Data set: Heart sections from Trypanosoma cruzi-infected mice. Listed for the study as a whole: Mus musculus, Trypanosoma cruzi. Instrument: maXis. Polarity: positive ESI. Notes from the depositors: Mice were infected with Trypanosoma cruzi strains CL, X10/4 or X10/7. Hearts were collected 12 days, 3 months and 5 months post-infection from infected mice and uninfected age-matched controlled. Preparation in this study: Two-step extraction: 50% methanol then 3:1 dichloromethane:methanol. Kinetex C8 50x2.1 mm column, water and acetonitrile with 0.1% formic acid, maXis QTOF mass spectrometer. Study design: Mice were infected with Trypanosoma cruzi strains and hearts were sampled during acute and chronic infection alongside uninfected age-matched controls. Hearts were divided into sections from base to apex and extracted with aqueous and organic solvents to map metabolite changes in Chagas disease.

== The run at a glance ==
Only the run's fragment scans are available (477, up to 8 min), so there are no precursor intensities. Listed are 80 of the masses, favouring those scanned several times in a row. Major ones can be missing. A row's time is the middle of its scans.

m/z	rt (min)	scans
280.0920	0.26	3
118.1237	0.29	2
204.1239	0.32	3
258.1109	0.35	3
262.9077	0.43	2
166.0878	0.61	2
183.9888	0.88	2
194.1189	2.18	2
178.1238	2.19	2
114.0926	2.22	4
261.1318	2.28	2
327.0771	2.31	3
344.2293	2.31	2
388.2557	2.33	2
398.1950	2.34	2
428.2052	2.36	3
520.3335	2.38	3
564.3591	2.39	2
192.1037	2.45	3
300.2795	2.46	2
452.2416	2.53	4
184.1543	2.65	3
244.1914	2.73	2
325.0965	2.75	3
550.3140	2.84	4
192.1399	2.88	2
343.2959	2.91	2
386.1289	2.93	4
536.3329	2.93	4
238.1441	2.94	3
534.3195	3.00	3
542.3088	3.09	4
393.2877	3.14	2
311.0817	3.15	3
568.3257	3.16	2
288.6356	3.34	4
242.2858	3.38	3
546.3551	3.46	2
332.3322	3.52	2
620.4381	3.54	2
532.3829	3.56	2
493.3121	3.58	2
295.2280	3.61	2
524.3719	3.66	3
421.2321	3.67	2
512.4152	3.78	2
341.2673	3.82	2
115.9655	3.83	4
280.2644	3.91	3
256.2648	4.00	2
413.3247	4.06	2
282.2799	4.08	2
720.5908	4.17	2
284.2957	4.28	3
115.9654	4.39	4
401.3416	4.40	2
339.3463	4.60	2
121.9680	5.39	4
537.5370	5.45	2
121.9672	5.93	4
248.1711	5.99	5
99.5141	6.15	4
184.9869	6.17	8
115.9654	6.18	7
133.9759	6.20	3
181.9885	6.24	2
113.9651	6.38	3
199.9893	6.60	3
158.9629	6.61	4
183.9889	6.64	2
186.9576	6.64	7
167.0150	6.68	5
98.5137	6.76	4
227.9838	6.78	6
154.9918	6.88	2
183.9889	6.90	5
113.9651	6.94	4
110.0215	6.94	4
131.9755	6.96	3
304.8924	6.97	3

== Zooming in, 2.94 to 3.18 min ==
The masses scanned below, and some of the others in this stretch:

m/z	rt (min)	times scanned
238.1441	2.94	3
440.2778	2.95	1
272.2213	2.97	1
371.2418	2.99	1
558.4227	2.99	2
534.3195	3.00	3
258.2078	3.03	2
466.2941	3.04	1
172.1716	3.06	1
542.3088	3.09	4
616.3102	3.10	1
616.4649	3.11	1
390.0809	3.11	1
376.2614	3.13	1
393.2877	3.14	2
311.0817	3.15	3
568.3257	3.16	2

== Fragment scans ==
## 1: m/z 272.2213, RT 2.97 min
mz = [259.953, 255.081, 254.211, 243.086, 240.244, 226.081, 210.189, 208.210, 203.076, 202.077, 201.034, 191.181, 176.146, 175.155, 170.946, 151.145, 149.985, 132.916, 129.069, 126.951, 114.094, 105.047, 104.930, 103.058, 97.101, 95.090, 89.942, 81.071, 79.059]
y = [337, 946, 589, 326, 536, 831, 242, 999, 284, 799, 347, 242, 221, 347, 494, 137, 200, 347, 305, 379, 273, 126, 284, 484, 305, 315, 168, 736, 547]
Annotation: Best ion formula, uncertain: C15H30NO3+. Much of the strong signal is not assigned to this ion.

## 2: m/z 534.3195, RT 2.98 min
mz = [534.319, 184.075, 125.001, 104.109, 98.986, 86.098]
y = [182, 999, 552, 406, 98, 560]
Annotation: Likely the lipid PC 18:2 (C26H48NO8P, [M+H]+). Confidence 0.71.
Peaks: 86.098 C5H12N+ | 98.986 H4O4P+ | 104.109 C5H14NO+ | 125.001 C2H6O4P+ | 184.075 C5H15NO4P+ | 534.319 C26H49NO8P+ (precursor)

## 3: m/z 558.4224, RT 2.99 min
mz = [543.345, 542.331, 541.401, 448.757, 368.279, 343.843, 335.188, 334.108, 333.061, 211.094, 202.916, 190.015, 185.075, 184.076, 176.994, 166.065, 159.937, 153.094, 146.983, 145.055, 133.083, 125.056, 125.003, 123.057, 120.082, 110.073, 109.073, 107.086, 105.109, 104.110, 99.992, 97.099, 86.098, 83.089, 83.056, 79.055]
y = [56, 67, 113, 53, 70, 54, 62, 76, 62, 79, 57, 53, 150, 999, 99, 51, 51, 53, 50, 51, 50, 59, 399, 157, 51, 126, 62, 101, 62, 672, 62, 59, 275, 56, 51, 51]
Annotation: Neutral losses: NH3 to 541.401. By mass alone: 86.098 C5H12N+, 79.055 C6H7+.

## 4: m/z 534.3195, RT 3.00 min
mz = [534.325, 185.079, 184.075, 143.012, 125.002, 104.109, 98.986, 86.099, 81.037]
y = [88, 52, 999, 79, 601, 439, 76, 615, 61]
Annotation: A weak lead: PC 18:2, C26H48NO8P, [M+H]+. Confidence 0.69.
Peaks: 86.099 C5H12N+ | 98.986 H4O4P+ | 104.109 C5H14NO+ | 125.002 C2H6O4P+ | 143.012 C2H8O5P+ | 184.075 C5H15NO4P+ | 534.325 C26H49NO8P+ (precursor)

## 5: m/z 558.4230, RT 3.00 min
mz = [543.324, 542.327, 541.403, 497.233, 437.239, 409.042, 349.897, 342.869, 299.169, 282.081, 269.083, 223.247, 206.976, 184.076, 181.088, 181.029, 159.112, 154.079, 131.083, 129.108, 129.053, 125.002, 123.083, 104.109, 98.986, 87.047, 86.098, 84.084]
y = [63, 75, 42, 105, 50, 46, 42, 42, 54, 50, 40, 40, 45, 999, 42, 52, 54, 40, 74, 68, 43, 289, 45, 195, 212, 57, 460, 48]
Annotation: By mass alone: 104.109 C5H14NO+, 86.098 C5H12N+. Possible markers: 104.109 (choline).

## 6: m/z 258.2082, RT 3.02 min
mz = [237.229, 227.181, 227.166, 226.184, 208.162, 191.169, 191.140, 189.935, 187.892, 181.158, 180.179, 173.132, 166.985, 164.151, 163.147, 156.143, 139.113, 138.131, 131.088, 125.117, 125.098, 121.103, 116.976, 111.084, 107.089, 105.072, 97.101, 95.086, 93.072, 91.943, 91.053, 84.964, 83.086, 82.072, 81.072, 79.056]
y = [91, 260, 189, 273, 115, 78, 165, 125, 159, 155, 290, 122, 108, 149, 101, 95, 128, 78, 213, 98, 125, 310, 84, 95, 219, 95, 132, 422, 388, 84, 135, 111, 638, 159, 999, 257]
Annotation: Best ion formula, uncertain: C14H28NO3+. Confidence 0.53.
Peaks: 79.056 C6H7+ | 81.072 C6H9+ | 83.086 C6H11+ | 93.072 C7H9+ | 95.086 C7H11+ | 105.072 C8H9+ | 121.103 C9H13+ | 125.098 C8H13O+ | 131.088 C10H11+ | 139.113 C9H15O+ | 226.184 C13H24NO2+ | 227.166 C13H23O3+

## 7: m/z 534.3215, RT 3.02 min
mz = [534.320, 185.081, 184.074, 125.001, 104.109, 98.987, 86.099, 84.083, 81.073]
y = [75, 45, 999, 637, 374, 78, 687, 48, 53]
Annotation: A weak lead: PC 18:2, C26H48NO8P, [M+H]+. Confidence 0.69.
Peaks: 84.083 C5H10N+ | 86.099 C5H12N+ | 98.987 H4O4P+ | 104.109 C5H14NO+ | 125.001 C2H6O4P+ | 184.074 C5H15NO4P+ | 185.081 C9H13O4+ | 534.320 C26H49NO8P+ (precursor)

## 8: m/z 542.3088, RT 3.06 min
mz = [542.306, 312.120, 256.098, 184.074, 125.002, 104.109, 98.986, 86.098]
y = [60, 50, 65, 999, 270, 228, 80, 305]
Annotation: A weak lead: PC 16:0;O2, C24H48NO10P, [M+H]+. Confidence 0.51.
Peaks: 86.098 C5H12N+ | 98.986 H4O4P+ | 104.109 C5H14NO+ | 125.002 C2H6O4P+ | 184.074 C5H15NO4P+

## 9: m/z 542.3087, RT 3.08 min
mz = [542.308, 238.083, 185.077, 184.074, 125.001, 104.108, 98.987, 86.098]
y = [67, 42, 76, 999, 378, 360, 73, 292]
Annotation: A weak lead: PC 16:0;O2, C24H48NO10P, [M+H]+. Confidence 0.52.
Peaks: 86.098 C5H12N+ | 98.987 H4O4P+ | 104.108 C5H14NO+ | 125.001 C2H6O4P+ | 184.074 C5H15NO4P+

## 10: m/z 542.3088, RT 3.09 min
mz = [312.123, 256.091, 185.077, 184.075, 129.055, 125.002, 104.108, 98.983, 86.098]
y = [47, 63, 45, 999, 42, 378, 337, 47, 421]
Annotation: A weak lead: PC 16:0;O2, C24H48NO10P, [M+H]+. Confidence 0.52.
Peaks: 86.098 C5H12N+ | 104.108 C5H14NO+ | 125.002 C2H6O4P+ | 129.055 C6H9O3+ | 184.075 C5H15NO4P+ | 312.123 C11H23NO7P+

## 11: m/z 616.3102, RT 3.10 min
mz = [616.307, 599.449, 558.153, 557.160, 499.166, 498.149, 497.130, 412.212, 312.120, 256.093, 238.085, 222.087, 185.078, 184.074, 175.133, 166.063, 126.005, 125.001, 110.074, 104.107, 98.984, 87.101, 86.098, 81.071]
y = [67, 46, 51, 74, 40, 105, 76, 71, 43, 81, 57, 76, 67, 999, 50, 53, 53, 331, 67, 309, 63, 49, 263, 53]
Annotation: By mass alone: 104.107 C5H14NO+, 86.098 C5H12N+, 81.071 C6H9+. Possible markers: 104.107 (choline).

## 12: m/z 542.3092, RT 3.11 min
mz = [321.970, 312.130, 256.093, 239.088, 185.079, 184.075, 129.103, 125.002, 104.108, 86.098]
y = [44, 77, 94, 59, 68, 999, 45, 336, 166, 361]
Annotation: A weak lead: PC 16:0;O2, C24H48NO10P, [M+H]+. Confidence 0.50.
Peaks: 86.098 C5H12N+ | 104.108 C5H14NO+ | 125.002 C2H6O4P+ | 184.075 C5H15NO4P+

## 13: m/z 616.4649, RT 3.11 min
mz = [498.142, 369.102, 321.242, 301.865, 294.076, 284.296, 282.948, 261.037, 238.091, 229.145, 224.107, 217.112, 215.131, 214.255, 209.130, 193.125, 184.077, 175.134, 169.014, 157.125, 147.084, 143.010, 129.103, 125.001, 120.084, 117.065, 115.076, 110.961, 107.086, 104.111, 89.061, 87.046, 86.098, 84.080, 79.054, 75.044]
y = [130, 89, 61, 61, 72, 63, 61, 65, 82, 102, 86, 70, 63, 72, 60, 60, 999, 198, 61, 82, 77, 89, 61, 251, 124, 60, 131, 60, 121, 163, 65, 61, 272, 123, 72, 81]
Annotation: By mass alone: 89.061 C4H9O2+, 87.046 C4H7O2+, 86.098 C5H12N+, 75.044 C3H7O2+. Possible markers: 86.098 (leucine or isoleucine immonium).

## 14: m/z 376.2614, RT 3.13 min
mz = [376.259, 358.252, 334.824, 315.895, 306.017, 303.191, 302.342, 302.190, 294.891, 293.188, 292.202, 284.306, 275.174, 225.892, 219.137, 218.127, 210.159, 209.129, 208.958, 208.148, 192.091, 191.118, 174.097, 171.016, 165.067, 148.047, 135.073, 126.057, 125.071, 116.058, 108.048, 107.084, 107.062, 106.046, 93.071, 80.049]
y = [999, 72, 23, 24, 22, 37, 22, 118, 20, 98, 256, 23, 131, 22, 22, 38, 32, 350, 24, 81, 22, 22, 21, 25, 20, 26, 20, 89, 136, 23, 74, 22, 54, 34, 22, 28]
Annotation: Tentative formulas, best first: C21H34N3O3+ 0.67. Top candidate: [M+H]+ of C21H33N3O3. Assuming C21H34N3O3+: assigned ions: 358.252 C21H32N3O2+, 302.190 C17H24N3O2+, 293.188 C16H25N2O3+, 292.202 C16H26N3O2+, 209.129 C11H17N2O2+, 191.118 C11H15N2O+, 165.067 C8H9N2O2+, 126.057 C6H8NO2+, 125.071 C6H9N2O+, 107.084 C3H11N2O2+, 107.062 C6H7N2+, 93.071 C7H9+, 80.049 C5H6N+. Neutral losses: H2O to 358.252.

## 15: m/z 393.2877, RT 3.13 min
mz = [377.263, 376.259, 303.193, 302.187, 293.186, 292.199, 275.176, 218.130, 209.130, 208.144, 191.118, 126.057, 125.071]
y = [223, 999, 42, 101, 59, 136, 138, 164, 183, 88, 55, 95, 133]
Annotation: Composition C21H37N4O3+; not identified further.

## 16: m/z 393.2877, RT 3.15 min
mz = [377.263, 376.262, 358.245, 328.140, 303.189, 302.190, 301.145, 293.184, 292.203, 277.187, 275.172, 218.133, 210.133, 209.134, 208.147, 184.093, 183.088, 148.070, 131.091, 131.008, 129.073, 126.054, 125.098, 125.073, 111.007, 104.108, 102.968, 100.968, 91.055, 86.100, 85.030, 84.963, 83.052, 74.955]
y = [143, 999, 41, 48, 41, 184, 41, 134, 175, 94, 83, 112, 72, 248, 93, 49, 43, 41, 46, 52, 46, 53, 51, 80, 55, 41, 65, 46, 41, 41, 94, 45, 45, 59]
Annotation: [M+NH4]+ of C21H33N3O3; best candidate, uncertain: CC(C)(C)C(=O)Nc1cc(NC(=O)C(C)(C)C)cc(NC(=O)C(C)(C)C)c1. Confidence 0.61. Class: Benzene and substituted derivatives. A better scan would help confirm this.
Peaks: 85.030 C4H5O2+ | 91.055 C7H7+ | 104.108 C5H14NO+ | 125.073 C6H9N2O+ | 125.098 C8H13O+ | 183.088 C7H11N4O2+ | 208.147 C11H18N3O+ | 209.134 C16H17+ | 292.203 C16H26N3O2+ | 376.262 C21H34N3O3+
Ranked candidates for C21H33N3O3 [M+NH4]+: CC(C)(C)C(=O)Nc1cc(NC(=O)C(C)(C)C)cc(NC(=O)C(C)(C)C)c1 (0.61) | N-[3,5-bis(2-methylbutanoylamino)phenyl]-2-methylbutanamide, CCC(C)C(=O)Nc1cc(NC(=O)C(C)CC)cc(NC(=O)C(C)CC)c1 (0.04) | something else (0.35)

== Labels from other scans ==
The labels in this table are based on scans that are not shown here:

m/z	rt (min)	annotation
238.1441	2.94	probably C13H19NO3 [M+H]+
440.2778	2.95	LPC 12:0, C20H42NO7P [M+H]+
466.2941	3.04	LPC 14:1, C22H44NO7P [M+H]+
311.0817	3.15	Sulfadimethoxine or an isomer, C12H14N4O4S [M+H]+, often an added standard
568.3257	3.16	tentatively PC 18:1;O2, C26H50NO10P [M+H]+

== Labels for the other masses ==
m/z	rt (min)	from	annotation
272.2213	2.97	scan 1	tentatively C15H30NO3+ (the spectrum may be mixed)
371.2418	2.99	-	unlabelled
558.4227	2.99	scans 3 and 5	unlabelled
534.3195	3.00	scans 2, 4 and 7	likely PC 18:2, C26H48NO8P [M+H]+
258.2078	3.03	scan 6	tentatively C14H28NO3+
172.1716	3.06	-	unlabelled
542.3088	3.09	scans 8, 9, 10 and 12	tentatively PC 16:0;O2, C24H48NO10P [M+H]+
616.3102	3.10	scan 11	unlabelled
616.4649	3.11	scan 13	unlabelled
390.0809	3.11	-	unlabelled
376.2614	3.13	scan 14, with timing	probably [M+H]+ of the molecule that gives 393.2877 (C21H33N3O3), usually a lab contaminant
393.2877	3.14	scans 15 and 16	tentatively CC(C)(C)C(=O)Nc1cc(NC(=O)C(C)(C)C)cc(NC(=O)C(C)(C)C)c1, C21H33N3O3 [M+NH4]+, usually a lab contaminant

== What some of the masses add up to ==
- At 3.14 min, 2 masses probably come from one molecule, tentatively CC(C)(C)C(=O)Nc1cc(NC(=O)C(C)(C)C)cc(NC(=O)C(C)(C)C)c1 (C21H33N3O3), usually a lab contaminant: 393.2877 [M+NH4]+ and 376.2614 [M+H]+.